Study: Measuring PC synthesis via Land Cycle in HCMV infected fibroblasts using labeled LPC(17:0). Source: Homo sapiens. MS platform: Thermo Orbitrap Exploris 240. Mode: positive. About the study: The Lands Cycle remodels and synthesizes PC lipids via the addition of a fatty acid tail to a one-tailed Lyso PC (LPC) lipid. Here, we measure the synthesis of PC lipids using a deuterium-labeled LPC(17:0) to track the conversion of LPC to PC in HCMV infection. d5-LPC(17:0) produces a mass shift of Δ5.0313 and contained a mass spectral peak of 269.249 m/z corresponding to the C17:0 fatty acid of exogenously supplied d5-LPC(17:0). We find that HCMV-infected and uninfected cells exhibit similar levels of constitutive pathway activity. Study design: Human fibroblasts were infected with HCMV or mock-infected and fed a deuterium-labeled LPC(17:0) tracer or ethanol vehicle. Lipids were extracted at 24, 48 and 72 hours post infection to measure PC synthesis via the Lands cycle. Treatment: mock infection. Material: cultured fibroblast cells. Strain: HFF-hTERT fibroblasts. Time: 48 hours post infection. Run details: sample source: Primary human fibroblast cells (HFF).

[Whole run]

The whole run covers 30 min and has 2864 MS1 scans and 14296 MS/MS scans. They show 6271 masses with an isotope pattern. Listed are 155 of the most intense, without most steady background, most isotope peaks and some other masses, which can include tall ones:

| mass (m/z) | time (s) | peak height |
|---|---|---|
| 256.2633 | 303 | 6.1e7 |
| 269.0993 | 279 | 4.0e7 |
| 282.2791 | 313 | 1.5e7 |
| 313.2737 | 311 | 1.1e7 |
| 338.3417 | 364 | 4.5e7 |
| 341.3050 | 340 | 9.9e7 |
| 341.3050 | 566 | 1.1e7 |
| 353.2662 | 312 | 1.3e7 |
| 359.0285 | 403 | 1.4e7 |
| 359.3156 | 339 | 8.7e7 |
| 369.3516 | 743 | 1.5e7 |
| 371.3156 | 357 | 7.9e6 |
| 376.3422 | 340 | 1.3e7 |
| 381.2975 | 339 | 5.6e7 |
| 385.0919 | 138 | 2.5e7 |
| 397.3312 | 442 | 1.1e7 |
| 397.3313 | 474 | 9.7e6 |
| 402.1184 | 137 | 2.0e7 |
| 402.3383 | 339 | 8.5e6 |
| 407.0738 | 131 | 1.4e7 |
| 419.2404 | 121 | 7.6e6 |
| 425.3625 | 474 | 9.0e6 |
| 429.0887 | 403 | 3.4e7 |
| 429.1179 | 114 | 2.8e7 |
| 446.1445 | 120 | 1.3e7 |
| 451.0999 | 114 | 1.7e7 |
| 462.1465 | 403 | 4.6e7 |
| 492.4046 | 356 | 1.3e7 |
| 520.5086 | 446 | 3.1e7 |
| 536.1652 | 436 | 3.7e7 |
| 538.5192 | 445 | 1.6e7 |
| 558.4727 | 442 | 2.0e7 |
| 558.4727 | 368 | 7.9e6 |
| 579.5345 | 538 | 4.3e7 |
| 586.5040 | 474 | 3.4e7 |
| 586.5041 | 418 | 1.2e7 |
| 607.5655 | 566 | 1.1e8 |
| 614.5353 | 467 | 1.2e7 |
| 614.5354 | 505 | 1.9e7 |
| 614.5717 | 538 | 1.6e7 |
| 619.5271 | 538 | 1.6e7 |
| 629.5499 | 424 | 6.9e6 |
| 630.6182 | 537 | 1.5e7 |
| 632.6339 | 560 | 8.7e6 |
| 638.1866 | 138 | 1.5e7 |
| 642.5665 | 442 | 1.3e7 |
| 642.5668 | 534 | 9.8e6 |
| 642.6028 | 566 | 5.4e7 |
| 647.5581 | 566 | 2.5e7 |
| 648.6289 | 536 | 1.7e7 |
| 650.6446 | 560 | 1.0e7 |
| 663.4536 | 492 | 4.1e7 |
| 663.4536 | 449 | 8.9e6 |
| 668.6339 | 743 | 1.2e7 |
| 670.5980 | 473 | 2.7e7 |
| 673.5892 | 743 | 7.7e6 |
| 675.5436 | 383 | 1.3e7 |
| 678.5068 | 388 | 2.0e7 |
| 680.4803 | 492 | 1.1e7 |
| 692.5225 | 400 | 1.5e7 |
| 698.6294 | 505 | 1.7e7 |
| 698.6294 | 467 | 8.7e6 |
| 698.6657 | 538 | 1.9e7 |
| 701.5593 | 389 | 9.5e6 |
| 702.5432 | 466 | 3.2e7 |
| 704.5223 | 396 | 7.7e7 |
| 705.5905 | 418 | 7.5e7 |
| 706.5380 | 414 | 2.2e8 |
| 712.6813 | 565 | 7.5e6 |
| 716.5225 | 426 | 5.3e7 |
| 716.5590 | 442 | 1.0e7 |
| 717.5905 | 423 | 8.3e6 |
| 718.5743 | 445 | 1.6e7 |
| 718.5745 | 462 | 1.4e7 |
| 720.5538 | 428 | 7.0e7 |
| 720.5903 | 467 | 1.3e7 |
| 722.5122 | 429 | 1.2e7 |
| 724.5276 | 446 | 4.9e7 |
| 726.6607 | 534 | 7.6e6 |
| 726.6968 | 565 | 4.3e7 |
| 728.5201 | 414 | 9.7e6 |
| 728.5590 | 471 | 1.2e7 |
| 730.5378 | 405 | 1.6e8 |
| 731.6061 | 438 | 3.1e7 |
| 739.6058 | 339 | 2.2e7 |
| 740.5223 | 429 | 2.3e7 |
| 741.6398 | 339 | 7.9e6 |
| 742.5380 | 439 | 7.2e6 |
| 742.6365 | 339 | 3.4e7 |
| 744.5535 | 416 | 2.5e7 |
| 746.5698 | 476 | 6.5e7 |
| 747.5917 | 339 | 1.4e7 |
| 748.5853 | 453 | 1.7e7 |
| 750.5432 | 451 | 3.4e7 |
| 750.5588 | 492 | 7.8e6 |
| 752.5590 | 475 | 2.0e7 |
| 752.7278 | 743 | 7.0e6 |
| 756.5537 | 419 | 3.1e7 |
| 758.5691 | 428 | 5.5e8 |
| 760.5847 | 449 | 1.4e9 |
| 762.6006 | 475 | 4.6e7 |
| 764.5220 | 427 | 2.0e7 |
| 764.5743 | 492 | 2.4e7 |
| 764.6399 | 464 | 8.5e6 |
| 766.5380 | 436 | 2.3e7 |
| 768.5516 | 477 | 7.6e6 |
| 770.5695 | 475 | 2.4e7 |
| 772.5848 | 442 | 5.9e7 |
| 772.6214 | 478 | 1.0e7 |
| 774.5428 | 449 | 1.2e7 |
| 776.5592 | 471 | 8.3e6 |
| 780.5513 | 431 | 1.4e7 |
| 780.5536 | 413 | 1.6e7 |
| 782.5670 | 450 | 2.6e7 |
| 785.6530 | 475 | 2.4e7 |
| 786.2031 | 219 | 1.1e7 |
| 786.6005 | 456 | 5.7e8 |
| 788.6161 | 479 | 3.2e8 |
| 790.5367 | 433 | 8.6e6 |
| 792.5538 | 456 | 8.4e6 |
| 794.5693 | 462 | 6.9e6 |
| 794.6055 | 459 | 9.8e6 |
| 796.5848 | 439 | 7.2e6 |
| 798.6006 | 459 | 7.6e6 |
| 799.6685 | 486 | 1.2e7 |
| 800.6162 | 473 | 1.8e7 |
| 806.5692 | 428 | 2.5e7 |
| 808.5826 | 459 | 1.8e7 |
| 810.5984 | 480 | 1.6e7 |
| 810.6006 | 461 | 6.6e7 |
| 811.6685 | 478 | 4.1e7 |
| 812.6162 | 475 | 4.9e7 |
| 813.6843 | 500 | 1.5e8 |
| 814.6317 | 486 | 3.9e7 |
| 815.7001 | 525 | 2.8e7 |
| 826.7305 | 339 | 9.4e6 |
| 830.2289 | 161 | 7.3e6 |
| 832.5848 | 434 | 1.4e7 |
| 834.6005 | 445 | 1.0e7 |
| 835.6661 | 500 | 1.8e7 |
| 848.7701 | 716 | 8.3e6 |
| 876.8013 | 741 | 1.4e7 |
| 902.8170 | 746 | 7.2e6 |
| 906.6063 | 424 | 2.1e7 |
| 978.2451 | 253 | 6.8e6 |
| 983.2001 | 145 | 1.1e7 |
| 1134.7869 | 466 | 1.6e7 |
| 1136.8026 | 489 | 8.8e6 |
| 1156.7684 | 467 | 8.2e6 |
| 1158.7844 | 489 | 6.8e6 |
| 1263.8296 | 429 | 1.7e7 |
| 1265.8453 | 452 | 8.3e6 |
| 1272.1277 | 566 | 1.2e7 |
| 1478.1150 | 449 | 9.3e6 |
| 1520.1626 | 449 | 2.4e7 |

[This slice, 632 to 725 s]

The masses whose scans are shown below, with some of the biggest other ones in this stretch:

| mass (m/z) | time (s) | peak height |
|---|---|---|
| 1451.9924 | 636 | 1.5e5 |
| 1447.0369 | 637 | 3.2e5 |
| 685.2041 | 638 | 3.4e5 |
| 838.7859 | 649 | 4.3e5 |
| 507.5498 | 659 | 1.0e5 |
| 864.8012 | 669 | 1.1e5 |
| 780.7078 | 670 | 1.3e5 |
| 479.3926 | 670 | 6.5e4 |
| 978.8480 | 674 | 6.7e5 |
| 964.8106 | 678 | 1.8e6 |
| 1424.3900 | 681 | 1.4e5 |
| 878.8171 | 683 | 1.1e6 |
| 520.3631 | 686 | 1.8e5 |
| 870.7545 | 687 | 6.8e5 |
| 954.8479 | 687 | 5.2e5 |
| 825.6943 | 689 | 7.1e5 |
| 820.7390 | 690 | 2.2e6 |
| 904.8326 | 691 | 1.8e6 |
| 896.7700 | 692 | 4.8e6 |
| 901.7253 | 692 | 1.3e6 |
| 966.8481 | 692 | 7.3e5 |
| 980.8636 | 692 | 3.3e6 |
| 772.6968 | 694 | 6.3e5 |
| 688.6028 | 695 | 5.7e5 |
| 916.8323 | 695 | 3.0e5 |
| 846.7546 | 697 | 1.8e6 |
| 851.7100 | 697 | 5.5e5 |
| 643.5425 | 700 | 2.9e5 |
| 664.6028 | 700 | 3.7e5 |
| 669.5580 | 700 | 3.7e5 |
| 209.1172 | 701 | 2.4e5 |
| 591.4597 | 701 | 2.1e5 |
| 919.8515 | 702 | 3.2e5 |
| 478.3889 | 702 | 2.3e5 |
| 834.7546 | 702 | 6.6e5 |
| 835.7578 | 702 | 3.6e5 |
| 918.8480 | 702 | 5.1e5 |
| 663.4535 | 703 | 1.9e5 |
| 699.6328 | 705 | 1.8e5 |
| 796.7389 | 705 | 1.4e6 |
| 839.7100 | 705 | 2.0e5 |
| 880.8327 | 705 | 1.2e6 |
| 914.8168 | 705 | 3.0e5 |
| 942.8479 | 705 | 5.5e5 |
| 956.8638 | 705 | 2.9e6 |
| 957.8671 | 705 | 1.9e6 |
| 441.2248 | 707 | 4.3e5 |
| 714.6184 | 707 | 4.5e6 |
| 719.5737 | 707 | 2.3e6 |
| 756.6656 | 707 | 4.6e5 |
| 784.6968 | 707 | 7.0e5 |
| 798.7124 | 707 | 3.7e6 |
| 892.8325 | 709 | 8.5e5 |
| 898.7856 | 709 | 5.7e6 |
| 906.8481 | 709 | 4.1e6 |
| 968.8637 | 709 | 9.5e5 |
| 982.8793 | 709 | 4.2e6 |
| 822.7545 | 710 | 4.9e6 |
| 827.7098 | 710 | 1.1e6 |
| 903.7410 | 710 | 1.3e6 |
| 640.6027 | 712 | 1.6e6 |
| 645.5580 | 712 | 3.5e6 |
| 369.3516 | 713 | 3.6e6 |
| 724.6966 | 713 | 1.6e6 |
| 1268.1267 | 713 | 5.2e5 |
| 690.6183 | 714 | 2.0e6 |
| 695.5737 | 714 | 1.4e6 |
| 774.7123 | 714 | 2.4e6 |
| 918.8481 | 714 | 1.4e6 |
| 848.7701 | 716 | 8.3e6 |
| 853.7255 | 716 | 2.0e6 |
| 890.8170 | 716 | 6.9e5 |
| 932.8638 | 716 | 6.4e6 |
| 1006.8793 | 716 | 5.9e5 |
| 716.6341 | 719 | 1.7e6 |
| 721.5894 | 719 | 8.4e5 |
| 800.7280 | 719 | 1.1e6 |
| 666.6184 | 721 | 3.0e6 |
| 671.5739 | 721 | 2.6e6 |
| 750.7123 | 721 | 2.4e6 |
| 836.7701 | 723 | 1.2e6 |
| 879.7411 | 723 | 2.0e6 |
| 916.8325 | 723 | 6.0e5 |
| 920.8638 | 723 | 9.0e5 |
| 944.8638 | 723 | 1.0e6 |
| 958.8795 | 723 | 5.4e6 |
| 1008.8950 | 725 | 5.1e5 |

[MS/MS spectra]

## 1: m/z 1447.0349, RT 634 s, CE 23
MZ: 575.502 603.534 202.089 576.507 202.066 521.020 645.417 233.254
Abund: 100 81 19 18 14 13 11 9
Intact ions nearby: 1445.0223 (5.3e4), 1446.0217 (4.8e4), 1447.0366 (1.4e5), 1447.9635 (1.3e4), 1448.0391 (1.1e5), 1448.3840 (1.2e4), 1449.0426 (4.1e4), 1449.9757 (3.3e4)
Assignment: The ion is C79H150NO17P2+. This scan alone may not settle the call. Much of the strong signal is not assigned to this ion.

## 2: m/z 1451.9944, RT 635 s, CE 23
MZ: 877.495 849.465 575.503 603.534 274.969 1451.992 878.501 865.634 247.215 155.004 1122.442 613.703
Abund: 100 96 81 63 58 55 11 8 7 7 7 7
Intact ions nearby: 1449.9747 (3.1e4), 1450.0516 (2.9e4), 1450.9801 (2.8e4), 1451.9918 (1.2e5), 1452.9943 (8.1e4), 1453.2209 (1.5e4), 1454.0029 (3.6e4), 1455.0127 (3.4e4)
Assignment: Best ion formula, uncertain: C79H146NaO17P2+. Much of the strong signal is not assigned to this ion.

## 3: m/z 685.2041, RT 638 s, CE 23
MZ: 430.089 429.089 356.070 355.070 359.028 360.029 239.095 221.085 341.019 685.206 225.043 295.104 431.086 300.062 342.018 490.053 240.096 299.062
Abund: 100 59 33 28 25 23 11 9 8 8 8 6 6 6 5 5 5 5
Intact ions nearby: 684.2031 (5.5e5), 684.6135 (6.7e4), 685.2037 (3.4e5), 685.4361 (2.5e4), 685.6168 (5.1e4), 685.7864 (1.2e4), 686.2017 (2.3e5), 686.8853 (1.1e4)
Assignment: Likely siloxane background ion.

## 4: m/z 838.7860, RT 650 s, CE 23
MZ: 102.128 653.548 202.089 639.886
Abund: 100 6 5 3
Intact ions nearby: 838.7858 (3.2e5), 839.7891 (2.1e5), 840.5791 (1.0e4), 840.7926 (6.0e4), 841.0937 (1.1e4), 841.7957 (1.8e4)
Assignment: The ion is C52H104NO6+.

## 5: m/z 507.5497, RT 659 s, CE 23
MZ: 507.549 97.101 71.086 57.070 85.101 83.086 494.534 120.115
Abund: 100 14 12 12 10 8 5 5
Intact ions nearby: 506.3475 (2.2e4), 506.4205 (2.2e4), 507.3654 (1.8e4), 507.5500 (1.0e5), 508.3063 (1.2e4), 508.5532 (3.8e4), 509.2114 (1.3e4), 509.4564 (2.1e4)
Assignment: Best ion formula, uncertain: C35H71O+.
Peak assignments: m/z 57.070 C4H9+; m/z 71.086 C5H11+; m/z 83.086 C6H11+; m/z 85.101 C6H13+; m/z 97.101 C7H13+; m/z 507.549 C35H71O+ precursor
Candidates for C35H70O [M+H]+, with the chance of each: 6-pentatriacontanone, CCCCCCCCCCCCCCCCCCCCCCCCCCCCCC(=O)CCCCC: 0.05; 18-pentatriacontanone, CCCCCCCCCCCCCCCCCC(=O)CCCCCCCCCCCCCCCCC: 0.04; pentatriacontan-16-one, CCCCCCCCCCCCCCCCCCCC(=O)CCCCCCCCCCCCCCC: 0.04; pentatriacontan-8-one, CCCCCCCCCCCCCCCCCCCCCCCCCCCC(=O)CCCCCCC: 0.04; none of these: 0.83

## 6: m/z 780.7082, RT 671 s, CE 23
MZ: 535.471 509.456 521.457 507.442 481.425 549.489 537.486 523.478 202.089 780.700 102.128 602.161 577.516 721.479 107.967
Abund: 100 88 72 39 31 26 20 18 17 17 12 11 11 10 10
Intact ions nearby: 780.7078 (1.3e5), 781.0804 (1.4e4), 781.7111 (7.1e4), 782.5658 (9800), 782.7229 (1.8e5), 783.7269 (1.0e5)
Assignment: The ion is C48H94NO6+. Class: Glycerolipids.
Peak assignments: m/z 481.425 C30H57O4+; m/z 507.442 C32H59O4+; m/z 509.456 C32H61O4+; m/z 521.457 C33H61O4+; m/z 535.471 C34H63O4+; m/z 549.489 C35H65O4+; m/z 780.700 C48H94NO6+ precursor

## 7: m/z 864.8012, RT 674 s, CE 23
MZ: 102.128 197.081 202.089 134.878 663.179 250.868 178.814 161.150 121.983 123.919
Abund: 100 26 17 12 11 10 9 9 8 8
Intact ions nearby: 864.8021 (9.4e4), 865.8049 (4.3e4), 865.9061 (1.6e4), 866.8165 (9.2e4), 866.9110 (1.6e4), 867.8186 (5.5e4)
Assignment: The ion is C54H106NO6+.
Peak assignments: m/z 197.081 C10H13O4+

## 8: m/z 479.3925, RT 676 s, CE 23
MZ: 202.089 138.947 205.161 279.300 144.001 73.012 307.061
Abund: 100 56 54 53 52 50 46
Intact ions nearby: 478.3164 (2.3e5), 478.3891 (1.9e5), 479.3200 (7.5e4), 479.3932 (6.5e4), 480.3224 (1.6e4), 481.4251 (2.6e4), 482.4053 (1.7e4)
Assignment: Best ion formula, uncertain: C29H52NO4+. The selected precursor is its M+1 isotope peak. The spectrum may be mixed.

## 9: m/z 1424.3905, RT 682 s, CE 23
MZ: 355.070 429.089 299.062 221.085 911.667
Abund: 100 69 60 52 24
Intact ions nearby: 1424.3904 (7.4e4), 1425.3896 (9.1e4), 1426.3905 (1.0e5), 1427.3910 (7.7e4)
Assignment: Likely siloxane background ion. This scan alone may not settle the call.

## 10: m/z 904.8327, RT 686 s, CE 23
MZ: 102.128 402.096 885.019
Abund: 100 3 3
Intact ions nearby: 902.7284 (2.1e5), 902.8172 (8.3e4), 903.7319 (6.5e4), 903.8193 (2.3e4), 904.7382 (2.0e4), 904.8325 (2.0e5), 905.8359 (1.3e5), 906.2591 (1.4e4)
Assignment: The ion is C57H110NO6+.

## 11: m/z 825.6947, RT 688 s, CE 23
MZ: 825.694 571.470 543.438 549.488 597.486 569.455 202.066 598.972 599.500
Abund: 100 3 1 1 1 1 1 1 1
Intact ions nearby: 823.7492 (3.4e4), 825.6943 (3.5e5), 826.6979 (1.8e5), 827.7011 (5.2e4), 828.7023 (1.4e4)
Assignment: C51H94NaO6+; most likely C51H94O6 as [M+Na]+. No structure assigned. Class: Glycerolipids.
Peak assignments: m/z 543.438 C33H60NaO4+; m/z 549.488 C35H65O4+; m/z 569.455 C35H62NaO4+; m/z 571.470 C35H64NaO4+; m/z 597.486 C37H66NaO4+; m/z 599.500 C37H68NaO4+; m/z 825.694 C51H94NaO6+ precursor

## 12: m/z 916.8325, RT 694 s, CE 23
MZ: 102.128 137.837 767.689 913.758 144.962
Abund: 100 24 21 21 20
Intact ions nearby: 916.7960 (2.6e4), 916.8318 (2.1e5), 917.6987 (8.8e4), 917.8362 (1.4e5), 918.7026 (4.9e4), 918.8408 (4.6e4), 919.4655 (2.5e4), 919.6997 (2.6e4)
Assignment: The ion is C58H110NO6+. Class: Glycerolipids.

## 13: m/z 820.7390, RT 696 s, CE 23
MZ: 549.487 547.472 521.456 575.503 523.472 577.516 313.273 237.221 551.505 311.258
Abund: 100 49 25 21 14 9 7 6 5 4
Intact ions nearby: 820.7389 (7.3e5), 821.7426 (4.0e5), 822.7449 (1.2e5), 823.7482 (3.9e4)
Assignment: Appears at about the same time as scan 11, and together they fit one molecule, C51H94O6, as [M+Na]+ there and [M+NH4]+ here. triacylglycerol; TG 48:2; C51H94O6; [M+NH4]+.
Peak assignments: m/z 237.221 C16H29O+; m/z 313.273 C19H37O3+; m/z 521.456 C33H61O4+; m/z 523.472 C33H63O4+; m/z 547.472 C35H63O4+; m/z 549.487 C35H65O4+; m/z 575.503 C37H67O4+

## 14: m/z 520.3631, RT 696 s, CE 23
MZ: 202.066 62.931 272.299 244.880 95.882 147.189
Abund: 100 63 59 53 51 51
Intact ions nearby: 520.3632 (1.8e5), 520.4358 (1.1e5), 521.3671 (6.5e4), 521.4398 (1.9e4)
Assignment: Best ion formula, uncertain: C30H50NO6+. Much of the strong signal is not assigned to this ion.

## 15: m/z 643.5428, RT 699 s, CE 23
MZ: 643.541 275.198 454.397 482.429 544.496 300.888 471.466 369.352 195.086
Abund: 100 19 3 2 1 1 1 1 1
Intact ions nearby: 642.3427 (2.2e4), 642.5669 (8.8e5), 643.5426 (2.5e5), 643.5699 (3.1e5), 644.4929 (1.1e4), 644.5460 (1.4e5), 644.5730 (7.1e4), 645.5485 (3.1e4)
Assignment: Likely the lipid CE 16:2 (C43H72O2, [M+Na]+). The spectrum may be mixed.
Peak assignments: m/z 275.198 C16H28NaO2+; m/z 369.352 C27H45+; m/z 643.541 C43H72NaO2+ precursor

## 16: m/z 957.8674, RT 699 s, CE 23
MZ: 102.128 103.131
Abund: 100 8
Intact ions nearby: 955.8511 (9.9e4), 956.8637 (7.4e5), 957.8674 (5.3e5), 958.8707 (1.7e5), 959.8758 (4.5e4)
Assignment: The ion is C61H114NO6+. Class: Glycerolipids. The selected precursor is its M+1 isotope peak.

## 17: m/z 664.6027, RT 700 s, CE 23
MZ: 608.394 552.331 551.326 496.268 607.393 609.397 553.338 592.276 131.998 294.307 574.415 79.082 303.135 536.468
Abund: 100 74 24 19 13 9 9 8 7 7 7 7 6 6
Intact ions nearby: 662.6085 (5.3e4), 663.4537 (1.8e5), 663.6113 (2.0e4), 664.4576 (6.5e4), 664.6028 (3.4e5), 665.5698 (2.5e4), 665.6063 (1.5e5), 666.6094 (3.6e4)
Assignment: Best ion formula, uncertain: C45H78NO2+. Another ion of the same compound would help confirm this. Much of the strong signal is not assigned to this ion.

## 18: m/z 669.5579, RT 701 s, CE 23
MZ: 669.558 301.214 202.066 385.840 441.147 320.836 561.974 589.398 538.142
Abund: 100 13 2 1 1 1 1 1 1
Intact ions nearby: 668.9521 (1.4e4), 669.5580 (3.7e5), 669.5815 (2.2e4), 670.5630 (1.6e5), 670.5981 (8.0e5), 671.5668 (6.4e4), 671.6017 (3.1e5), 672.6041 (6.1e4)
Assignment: Tentatively the lipid CE 18:3 (C45H74O2, [M+Na]+). This scan alone may not settle the call.
Peak assignments: m/z 301.214 C18H30NaO2+; m/z 669.558 C45H74NaO2+ precursor

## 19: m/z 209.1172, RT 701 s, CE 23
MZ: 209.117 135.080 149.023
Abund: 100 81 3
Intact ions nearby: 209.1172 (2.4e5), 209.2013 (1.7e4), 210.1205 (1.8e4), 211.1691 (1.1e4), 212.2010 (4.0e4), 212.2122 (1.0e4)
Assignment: C12H17O3+; most likely C12H16O3 as [M+H]+. No structure assigned.
Peak assignments: m/z 135.080 C9H11O+ (C3H6O2 lost); m/z 209.117 C12H17O3+ precursor

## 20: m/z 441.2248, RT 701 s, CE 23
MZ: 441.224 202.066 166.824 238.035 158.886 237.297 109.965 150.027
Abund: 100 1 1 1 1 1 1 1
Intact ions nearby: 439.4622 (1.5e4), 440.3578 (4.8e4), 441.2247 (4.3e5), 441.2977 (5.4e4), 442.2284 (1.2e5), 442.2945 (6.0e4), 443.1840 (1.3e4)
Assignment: Best ion formula, uncertain: C24H34NaO6+. Another ion of the same compound would help confirm this.

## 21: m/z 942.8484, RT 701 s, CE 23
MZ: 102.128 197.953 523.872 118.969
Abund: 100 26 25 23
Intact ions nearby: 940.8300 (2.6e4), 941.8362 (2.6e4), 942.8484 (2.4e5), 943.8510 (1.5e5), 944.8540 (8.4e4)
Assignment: The ion is C60H112NO6+. Class: Glycerolipids.

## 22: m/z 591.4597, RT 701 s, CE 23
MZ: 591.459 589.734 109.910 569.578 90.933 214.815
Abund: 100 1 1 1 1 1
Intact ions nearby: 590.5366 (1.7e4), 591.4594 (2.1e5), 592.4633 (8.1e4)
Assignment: Best ion formula, uncertain: C34H64NaO6+. This scan alone may not settle the call.

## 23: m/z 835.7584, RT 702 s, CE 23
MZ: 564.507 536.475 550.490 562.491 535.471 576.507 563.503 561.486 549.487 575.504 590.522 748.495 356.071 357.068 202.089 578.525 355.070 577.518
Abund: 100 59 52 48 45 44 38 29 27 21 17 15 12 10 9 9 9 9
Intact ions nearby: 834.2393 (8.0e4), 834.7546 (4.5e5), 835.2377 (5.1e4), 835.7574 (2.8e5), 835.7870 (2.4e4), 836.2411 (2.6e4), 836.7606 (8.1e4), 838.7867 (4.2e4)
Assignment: The ion is C52H100NO6+. The selected precursor is its M+1 isotope peak.

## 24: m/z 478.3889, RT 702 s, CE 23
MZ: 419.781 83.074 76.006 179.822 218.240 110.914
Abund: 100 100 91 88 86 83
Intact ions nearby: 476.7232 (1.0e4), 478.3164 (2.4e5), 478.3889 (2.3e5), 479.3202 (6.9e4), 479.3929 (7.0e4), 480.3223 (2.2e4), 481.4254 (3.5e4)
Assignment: Best ion formula, uncertain: C29H52NO4+. Much of the strong signal is not assigned to this ion. The spectrum may be mixed.

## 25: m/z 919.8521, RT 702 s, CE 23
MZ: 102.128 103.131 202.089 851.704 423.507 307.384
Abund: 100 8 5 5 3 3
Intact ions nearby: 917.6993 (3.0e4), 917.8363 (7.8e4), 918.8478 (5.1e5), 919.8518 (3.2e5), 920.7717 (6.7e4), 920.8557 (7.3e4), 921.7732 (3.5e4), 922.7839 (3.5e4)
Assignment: The ion is C58H112NO6+. The selected precursor is its M+1 isotope peak.

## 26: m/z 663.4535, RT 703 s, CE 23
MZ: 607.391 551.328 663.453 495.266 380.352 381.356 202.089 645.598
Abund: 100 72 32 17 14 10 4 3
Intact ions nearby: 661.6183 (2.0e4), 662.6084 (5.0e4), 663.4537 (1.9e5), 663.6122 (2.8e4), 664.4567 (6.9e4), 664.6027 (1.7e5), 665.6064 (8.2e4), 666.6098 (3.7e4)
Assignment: Likely Tris(2,4-di-tert-butylphenyl)phosphate, CC(C)(C)c1ccc(OP(=O)(Oc2ccc(C(C)(C)C)cc2C(C)(C)C)Oc2ccc(C(C)(C)C)cc2C(C)(C)C)c(C(C)(C)C)c1 (C42H63O4P, [M+H]+). Class: Organic phosphoric acids and derivatives.
Peak assignments: m/z 495.266 C30H40O4P+; m/z 551.328 C34H48O4P+; m/z 607.391 C38H56O4P+ (C4H8 lost); m/z 663.453 C42H64O4P+ precursor
Candidates for C42H63O4P [M+H]+, with the chance of each: Tris(2,4-di-tert-butylphenyl)phosphate, CC(C)(C)c1ccc(OP(=O)(Oc2ccc(C(C)(C)C)cc2C(C)(C)C)Oc2ccc(C(C)(C)C)cc2C(C)(C)C)c(C(C)(C)C)c1: 0.78; none of these: 0.22

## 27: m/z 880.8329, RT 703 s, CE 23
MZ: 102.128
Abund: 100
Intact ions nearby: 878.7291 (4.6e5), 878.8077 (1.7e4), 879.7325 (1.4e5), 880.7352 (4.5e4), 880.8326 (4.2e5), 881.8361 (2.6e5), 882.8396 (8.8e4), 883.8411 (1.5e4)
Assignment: Best ion formula, uncertain: C55H110NO6+. This scan alone may not settle the call.

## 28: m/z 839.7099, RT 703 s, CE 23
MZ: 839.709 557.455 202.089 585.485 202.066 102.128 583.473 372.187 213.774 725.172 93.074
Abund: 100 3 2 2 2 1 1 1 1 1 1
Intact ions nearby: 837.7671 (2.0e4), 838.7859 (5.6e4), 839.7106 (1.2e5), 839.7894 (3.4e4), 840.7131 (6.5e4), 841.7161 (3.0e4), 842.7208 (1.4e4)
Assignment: C52H96NaO6+; most likely C52H96O6 as [M+Na]+. No structure assigned.

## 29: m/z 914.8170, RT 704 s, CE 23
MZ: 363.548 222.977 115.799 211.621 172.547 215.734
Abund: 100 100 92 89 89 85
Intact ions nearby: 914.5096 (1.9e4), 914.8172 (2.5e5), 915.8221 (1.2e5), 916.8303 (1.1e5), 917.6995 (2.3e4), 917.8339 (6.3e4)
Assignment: Best ion formula, uncertain: C58H108NO6+. This scan alone may not settle the call. Much of the strong signal is not assigned to this ion.

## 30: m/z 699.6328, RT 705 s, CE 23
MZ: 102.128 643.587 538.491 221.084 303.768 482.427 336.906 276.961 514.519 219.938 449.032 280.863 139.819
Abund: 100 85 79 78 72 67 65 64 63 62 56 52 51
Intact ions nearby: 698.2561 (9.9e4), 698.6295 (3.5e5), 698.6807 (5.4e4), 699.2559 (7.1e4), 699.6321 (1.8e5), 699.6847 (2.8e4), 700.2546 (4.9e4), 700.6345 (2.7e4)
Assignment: The ion is C42H84NO6+. The selected precursor is its M+1 isotope peak.

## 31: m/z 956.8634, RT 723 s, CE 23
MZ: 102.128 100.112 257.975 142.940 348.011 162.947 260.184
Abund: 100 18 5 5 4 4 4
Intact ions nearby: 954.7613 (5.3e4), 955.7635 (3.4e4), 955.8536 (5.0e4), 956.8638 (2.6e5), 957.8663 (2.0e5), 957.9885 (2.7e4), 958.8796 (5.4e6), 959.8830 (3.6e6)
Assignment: Best ion formula, uncertain: C61H114NO6+. Class: Glycerolipids.

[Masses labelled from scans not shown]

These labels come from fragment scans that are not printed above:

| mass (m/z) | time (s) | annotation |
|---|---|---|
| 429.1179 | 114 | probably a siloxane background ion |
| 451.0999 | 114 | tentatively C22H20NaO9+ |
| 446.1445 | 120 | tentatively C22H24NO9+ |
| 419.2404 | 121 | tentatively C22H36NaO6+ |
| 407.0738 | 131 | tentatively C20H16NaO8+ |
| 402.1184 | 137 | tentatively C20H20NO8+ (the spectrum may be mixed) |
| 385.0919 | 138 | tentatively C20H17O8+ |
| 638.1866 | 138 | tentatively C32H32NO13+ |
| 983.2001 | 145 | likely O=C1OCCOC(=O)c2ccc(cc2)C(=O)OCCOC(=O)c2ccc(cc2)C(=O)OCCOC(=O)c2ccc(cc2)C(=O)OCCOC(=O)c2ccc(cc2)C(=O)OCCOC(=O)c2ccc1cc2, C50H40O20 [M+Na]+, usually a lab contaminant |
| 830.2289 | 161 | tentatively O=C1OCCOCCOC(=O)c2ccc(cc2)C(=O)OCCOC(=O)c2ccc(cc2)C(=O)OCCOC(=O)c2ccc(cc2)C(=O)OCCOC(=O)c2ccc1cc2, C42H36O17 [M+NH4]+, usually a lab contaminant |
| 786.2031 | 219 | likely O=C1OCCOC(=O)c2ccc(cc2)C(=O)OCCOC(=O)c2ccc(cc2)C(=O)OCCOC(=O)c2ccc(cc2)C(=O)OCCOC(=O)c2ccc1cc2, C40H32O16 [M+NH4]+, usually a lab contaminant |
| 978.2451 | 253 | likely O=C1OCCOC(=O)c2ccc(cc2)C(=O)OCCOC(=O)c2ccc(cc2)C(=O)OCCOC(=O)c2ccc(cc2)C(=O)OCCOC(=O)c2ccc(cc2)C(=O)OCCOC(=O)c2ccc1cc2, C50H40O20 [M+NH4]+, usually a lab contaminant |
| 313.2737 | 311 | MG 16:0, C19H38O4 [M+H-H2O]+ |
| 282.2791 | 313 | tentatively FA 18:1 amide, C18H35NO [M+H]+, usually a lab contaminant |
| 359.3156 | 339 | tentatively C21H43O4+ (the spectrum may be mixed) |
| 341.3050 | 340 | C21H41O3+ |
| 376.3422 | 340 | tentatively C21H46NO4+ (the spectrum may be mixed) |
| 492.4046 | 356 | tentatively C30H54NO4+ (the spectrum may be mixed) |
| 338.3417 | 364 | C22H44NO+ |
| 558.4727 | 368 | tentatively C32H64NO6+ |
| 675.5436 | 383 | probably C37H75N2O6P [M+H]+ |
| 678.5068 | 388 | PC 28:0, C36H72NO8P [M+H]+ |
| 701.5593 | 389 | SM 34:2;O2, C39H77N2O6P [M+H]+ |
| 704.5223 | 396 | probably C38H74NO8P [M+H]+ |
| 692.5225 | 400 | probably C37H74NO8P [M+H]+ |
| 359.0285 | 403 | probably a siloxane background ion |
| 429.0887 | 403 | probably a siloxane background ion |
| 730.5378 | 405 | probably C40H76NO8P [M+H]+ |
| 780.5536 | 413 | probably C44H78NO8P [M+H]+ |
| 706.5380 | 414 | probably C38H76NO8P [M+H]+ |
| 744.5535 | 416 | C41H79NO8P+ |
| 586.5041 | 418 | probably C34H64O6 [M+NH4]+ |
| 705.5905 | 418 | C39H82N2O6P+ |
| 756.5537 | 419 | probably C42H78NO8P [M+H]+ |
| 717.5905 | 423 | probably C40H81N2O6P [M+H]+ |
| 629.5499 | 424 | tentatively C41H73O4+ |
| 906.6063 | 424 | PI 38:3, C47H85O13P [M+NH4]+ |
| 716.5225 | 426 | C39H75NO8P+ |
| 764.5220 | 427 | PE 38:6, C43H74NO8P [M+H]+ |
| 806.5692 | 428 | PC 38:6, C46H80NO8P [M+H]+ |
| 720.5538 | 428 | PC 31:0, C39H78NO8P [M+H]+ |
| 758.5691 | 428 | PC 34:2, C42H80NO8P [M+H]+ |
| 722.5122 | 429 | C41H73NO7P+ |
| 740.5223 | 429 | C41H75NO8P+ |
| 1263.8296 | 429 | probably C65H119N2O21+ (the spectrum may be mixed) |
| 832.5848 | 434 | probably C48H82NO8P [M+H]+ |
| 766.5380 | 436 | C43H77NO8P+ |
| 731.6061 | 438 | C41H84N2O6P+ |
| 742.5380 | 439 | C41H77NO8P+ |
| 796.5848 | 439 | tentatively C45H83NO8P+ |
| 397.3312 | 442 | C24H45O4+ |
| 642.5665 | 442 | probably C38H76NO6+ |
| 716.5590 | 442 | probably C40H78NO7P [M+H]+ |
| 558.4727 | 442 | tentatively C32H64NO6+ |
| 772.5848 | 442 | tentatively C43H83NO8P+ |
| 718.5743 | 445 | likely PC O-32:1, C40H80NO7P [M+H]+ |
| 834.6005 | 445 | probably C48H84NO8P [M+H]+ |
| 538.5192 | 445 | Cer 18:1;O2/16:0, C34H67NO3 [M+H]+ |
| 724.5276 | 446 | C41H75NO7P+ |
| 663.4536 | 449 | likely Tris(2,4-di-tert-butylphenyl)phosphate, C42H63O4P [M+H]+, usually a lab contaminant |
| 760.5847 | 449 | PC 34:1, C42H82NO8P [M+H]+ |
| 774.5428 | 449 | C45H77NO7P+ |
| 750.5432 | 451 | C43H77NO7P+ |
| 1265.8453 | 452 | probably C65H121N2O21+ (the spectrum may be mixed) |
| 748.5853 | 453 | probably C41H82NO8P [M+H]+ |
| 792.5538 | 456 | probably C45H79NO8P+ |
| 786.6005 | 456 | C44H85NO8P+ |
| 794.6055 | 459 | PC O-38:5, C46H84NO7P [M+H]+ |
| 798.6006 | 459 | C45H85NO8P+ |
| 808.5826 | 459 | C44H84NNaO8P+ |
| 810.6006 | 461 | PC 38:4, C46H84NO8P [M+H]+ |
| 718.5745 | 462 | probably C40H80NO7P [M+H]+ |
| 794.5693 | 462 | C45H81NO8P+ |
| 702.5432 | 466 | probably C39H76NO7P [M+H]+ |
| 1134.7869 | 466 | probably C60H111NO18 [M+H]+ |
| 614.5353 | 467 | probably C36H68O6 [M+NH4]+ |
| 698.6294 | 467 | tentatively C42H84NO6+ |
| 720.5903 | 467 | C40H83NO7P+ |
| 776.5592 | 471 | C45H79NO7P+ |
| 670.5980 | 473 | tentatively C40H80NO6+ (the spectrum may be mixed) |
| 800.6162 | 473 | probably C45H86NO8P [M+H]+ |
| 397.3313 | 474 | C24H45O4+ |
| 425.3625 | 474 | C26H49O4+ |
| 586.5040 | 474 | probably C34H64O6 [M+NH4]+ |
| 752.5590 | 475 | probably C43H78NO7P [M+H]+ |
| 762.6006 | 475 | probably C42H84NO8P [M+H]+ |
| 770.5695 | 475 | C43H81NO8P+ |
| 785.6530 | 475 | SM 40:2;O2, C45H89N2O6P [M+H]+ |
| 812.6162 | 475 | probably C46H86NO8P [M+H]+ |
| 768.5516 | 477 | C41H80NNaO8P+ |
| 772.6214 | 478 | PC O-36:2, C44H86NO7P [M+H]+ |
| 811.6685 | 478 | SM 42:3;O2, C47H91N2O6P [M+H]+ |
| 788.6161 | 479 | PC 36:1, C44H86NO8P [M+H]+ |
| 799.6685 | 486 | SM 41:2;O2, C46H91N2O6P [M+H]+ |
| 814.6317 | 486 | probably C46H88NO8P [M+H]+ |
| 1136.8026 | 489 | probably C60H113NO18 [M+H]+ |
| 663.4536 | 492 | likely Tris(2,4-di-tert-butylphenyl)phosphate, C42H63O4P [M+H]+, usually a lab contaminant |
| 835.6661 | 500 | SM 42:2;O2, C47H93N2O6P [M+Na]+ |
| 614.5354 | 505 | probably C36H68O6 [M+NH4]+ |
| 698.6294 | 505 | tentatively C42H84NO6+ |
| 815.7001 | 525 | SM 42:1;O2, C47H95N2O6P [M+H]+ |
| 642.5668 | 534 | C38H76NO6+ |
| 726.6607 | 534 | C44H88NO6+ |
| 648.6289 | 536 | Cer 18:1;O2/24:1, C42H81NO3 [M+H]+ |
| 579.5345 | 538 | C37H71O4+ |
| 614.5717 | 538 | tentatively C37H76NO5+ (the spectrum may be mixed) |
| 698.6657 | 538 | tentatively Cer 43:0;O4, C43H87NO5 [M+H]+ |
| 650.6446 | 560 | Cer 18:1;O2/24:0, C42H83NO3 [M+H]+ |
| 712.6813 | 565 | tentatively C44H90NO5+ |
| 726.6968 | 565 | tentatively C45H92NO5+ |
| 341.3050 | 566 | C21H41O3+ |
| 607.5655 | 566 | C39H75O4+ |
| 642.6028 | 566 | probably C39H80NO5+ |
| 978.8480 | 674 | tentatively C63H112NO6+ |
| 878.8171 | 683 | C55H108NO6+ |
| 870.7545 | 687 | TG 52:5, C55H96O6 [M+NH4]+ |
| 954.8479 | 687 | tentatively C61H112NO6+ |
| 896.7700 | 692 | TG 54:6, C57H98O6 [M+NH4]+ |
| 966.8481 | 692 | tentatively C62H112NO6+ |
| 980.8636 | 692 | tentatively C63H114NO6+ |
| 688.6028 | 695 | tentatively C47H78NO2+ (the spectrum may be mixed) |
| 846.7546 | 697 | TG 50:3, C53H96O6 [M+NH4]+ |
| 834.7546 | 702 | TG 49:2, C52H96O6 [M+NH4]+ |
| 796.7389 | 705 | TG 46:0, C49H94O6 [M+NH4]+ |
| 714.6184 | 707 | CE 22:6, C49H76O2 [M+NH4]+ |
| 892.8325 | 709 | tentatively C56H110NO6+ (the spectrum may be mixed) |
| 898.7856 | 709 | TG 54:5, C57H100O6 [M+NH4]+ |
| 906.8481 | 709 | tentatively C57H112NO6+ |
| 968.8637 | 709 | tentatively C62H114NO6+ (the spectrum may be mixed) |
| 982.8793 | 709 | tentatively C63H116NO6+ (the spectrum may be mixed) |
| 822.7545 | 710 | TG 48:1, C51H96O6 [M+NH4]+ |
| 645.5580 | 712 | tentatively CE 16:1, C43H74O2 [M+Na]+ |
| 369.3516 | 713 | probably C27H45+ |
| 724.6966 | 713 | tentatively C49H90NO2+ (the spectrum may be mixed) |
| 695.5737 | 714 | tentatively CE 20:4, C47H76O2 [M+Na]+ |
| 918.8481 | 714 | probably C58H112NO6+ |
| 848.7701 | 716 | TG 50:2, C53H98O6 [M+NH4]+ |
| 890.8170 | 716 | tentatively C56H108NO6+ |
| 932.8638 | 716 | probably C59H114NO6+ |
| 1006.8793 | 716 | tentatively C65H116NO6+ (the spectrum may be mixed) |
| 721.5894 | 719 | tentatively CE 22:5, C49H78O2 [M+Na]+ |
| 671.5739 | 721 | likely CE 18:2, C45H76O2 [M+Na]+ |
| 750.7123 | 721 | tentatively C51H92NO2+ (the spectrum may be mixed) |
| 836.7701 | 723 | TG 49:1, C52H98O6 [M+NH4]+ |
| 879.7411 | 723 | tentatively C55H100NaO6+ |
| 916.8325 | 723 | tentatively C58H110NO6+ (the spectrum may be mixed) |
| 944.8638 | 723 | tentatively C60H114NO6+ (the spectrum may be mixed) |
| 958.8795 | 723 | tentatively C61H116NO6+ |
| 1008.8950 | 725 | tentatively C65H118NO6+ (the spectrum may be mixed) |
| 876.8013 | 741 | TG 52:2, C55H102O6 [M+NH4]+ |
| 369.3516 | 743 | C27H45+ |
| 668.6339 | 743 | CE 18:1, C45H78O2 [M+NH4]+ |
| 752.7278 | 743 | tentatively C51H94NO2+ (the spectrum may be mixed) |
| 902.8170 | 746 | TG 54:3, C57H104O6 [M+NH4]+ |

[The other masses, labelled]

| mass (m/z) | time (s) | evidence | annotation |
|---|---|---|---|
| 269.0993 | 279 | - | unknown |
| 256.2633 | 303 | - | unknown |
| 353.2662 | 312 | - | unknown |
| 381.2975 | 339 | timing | probably [M+Na]+ of the molecule that gives 359.3156 (tentatively C21H42O4) |
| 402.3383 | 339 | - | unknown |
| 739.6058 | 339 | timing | probably [2M+Na]+ of the molecule that gives 359.3156 (tentatively C21H42O4) |
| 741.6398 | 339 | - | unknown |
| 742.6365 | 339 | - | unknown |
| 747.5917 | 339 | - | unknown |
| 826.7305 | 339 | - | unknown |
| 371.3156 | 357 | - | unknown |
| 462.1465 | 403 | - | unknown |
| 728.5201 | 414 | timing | probably [M+Na]+ of the molecule that gives 706.5380 (C38H76NO8P) |
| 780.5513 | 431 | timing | probably [M+Na]+ of the molecule that gives 758.5691 (PC 34:2) |
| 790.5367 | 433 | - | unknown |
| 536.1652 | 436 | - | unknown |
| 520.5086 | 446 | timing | probably [M+H-H2O]+ of the molecule that gives 538.5192 (Cer 18:1;O2/16:0) |
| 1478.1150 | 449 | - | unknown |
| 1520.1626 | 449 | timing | probably [2M+H]+ of the molecule that gives 760.5847 (PC 34:1) |
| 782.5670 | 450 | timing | probably [M+Na]+ of the molecule that gives 760.5847 (PC 34:1) |
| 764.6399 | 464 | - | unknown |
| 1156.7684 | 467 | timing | probably [M+Na]+ of the molecule that gives 1134.7869 (C60H111NO18) |
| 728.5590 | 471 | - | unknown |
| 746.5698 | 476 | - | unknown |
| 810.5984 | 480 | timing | probably [M+Na]+ of the molecule that gives 788.6161 (PC 36:1) |
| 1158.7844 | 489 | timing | probably [M+Na]+ of the molecule that gives 1136.8026 (C60H113NO18) |
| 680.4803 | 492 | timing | probably [M+NH4]+ of the molecule that gives 663.4536 (likely Tris(2,4-di-tert-butylphenyl)phosphate), usually a lab contaminant |
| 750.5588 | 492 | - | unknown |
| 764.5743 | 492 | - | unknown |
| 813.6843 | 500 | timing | probably [M+H]+ of the molecule that gives 835.6661 (SM 42:2;O2) |
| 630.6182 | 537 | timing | probably [M+H-H2O]+ of the molecule that gives 648.6289 (Cer 18:1;O2/24:1) |
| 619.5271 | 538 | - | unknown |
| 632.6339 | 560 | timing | probably [M+H-H2O]+ of the molecule that gives 650.6446 (Cer 18:1;O2/24:0) |
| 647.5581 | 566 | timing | probably [M+Na]+ of the molecule that gives 642.6028 (C39H76O5) |
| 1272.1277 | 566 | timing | probably [2M+Na]+ of the molecule that gives 642.6028 (C39H76O5) |
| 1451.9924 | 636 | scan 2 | tentatively C79H146NaO17P2+ (the spectrum may be mixed) |
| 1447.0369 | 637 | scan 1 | probably C79H150NO17P2+ (the spectrum may be mixed) |
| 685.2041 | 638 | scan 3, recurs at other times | probably a siloxane background ion (perhaps background, or a peak's tail) |
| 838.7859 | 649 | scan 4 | C52H104NO6+ |
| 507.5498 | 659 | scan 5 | tentatively C35H71O+ |
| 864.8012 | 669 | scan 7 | C54H106NO6+ |
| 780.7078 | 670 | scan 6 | C48H94NO6+ |
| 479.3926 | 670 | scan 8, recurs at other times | perhaps an isotope peak of C29H52NO4+ (perhaps background, or a peak's tail) |
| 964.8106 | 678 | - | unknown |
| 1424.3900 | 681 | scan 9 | probably a siloxane background ion |
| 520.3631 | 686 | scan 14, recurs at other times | tentatively C30H50NO6+ (the spectrum may be mixed) (perhaps background, or a peak's tail) |
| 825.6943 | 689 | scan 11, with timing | probably [M+Na]+ of the molecule that gives 820.7390 (TG 48:2) |
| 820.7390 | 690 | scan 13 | TG 48:2, C51H94O6 [M+NH4]+ |
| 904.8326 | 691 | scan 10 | C57H110NO6+ |
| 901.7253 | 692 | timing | probably [M+Na]+ of the molecule that gives 896.7700 (TG 54:6) |
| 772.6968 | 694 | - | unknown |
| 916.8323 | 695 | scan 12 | C58H110NO6+ |
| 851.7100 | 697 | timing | probably [M+Na]+ of the molecule that gives 846.7546 (TG 50:3) |
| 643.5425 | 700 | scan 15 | likely CE 16:2, C43H72O2 [M+Na]+ (the spectrum may be mixed) |
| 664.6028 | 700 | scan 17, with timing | probably [M+NH4]+ of the molecule that gives 669.5580 (tentatively CE 18:3) |
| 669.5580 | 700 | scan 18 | tentatively CE 18:3, C45H74O2 [M+Na]+ |
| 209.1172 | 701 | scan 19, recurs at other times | probably C12H16O3 [M+H]+ (perhaps background, or a peak's tail) |
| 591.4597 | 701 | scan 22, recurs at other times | tentatively C34H64NaO6+ (perhaps background, or a peak's tail) |
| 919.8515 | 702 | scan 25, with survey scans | probably an isotope peak of 918.8480 |
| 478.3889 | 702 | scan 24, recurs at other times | tentatively C29H52NO4+ (the spectrum may be mixed) (perhaps background, or a peak's tail) |
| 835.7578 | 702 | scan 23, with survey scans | probably an isotope peak of 834.7546 |
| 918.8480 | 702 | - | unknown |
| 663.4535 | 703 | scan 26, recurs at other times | likely Tris(2,4-di-tert-butylphenyl)phosphate, C42H63O4P [M+H]+, usually a lab contaminant (perhaps background, or a peak's tail) |
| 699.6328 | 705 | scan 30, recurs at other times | perhaps an isotope peak of C42H84NO6+ (perhaps background, or a peak's tail) |
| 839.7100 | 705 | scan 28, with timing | probably [M+Na]+ of the molecule that gives 834.7546 (TG 49:2) |
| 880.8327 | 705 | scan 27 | tentatively C55H110NO6+ |
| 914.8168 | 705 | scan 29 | tentatively C58H108NO6+ (the spectrum may be mixed) |
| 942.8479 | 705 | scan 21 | C60H112NO6+ |
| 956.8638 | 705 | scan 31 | tentatively C61H114NO6+ |
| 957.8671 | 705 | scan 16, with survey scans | probably an isotope peak of 956.8638 |
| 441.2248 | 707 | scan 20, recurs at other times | tentatively C24H34NaO6+ (perhaps background, or a peak's tail) |
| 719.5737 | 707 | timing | probably [M+Na]+ of the molecule that gives 714.6184 (CE 22:6) |
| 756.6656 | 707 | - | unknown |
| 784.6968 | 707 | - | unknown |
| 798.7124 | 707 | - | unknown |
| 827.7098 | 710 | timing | probably [M+Na]+ of the molecule that gives 822.7545 (TG 48:1) |
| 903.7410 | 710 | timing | probably [M+Na]+ of the molecule that gives 898.7856 (TG 54:5) |
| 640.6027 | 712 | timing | probably [M+NH4]+ of the molecule that gives 645.5580 (tentatively CE 16:1) |
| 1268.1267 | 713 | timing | probably [2M+Na]+ of the molecule that gives 645.5580 (tentatively CE 16:1) |
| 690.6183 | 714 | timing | probably [M+NH4]+ of the molecule that gives 695.5737 (tentatively CE 20:4) |
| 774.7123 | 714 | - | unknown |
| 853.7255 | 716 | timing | probably [M+Na]+ of the molecule that gives 848.7701 (TG 50:2) |
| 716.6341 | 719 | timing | probably [M+NH4]+ of the molecule that gives 721.5894 (tentatively CE 22:5) |
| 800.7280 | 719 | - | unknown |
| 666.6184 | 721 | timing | probably [M+NH4]+ of the molecule that gives 671.5739 (likely CE 18:2) |
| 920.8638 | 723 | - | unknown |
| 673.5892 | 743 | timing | probably [M+Na]+ of the molecule that gives 668.6339 (CE 18:1) |

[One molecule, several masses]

- At 339 s, 3 masses probably come from one molecule, C21H42O4: 359.3156 [M+H]+, 381.2975 [M+Na]+ and 739.6058 [2M+Na]+.
- At 414 s, 2 masses probably come from one molecule, C38H76NO8P: 706.5380 [M+H]+ and 728.5201 [M+Na]+.
- At 428 s, 2 masses probably come from one molecule, PC 34:2 (C42H80NO8P): 758.5691 [M+H]+ and 780.5513 [M+Na]+.
- At 445 s, 2 masses probably come from one molecule, Cer 18:1;O2/16:0 (C34H67NO3): 538.5192 [M+H]+ and 520.5086 [M+H-H2O]+.
- At 449 s, 3 masses probably come from one molecule, PC 34:1 (C42H82NO8P): 760.5847 [M+H]+, 782.5670 [M+Na]+ and 1520.1626 [2M+H]+.
- At 466 s, 2 masses probably come from one molecule, C60H111NO18: 1134.7869 [M+H]+ and 1156.7684 [M+Na]+.
- At 479 s, 2 masses probably come from one molecule, PC 36:1 (C44H86NO8P): 788.6161 [M+H]+ and 810.5984 [M+Na]+.
- At 489 s, 2 masses probably come from one molecule, C60H113NO18: 1136.8026 [M+H]+ and 1158.7844 [M+Na]+.
- At 492 s, 2 masses probably come from one molecule, likely Tris(2,4-di-tert-butylphenyl)phosphate (C42H63O4P), usually a lab contaminant: 663.4536 [M+H]+ and 680.4803 [M+NH4]+.
- At 500 s, 2 masses probably come from one molecule, SM 42:2;O2 (C47H93N2O6P): 835.6661 [M+Na]+ and 813.6843 [M+H]+.
- At 536 s, 2 masses probably come from one molecule, Cer 18:1;O2/24:1 (C42H81NO3): 648.6289 [M+H]+ and 630.6182 [M+H-H2O]+.
- At 560 s, 2 masses probably come from one molecule, Cer 18:1;O2/24:0 (C42H83NO3): 650.6446 [M+H]+ and 632.6339 [M+H-H2O]+.
- At 566 s, 3 masses probably come from one molecule, C39H76O5: 642.6028 [M+NH4]+, 647.5581 [M+Na]+ and 1272.1277 [2M+Na]+.
- At 690 s, 2 masses probably come from one molecule, TG 48:2 (C51H94O6): 820.7390 [M+NH4]+ and 825.6943 [M+Na]+.
- At 692 s, 2 masses probably come from one molecule, TG 54:6 (C57H98O6): 896.7700 [M+NH4]+ and 901.7253 [M+Na]+.
- At 697 s, 2 masses probably come from one molecule, TG 50:3 (C53H96O6): 846.7546 [M+NH4]+ and 851.7100 [M+Na]+.
- At 700 s, 2 masses probably come from one molecule, tentatively CE 18:3 (C45H74O2): 669.5580 [M+Na]+ and 664.6028 [M+NH4]+.
- At 702 s, 2 masses probably come from one molecule, TG 49:2 (C52H96O6): 834.7546 [M+NH4]+ and 839.7100 [M+Na]+.
- At 707 s, 2 masses probably come from one molecule, CE 22:6 (C49H76O2): 714.6184 [M+NH4]+ and 719.5737 [M+Na]+.
- At 709 s, 2 masses probably come from one molecule, TG 54:5 (C57H100O6): 898.7856 [M+NH4]+ and 903.7410 [M+Na]+.
- At 710 s, 2 masses probably come from one molecule, TG 48:1 (C51H96O6): 822.7545 [M+NH4]+ and 827.7098 [M+Na]+.
- At 712 s, 3 masses probably come from one molecule, tentatively CE 16:1 (C43H74O2): 645.5580 [M+Na]+, 640.6027 [M+NH4]+ and 1268.1267 [2M+Na]+.
- At 714 s, 2 masses probably come from one molecule, tentatively CE 20:4 (C47H76O2): 695.5737 [M+Na]+ and 690.6183 [M+NH4]+.
- At 716 s, 2 masses probably come from one molecule, TG 50:2 (C53H98O6): 848.7701 [M+NH4]+ and 853.7255 [M+Na]+.
- At 719 s, 2 masses probably come from one molecule, tentatively CE 22:5 (C49H78O2): 721.5894 [M+Na]+ and 716.6341 [M+NH4]+.
- At 721 s, 2 masses probably come from one molecule, likely CE 18:2 (C45H76O2): 671.5739 [M+Na]+ and 666.6184 [M+NH4]+.
- At 743 s, 2 masses probably come from one molecule, CE 18:1 (C45H78O2): 668.6339 [M+NH4]+ and 673.5892 [M+Na]+.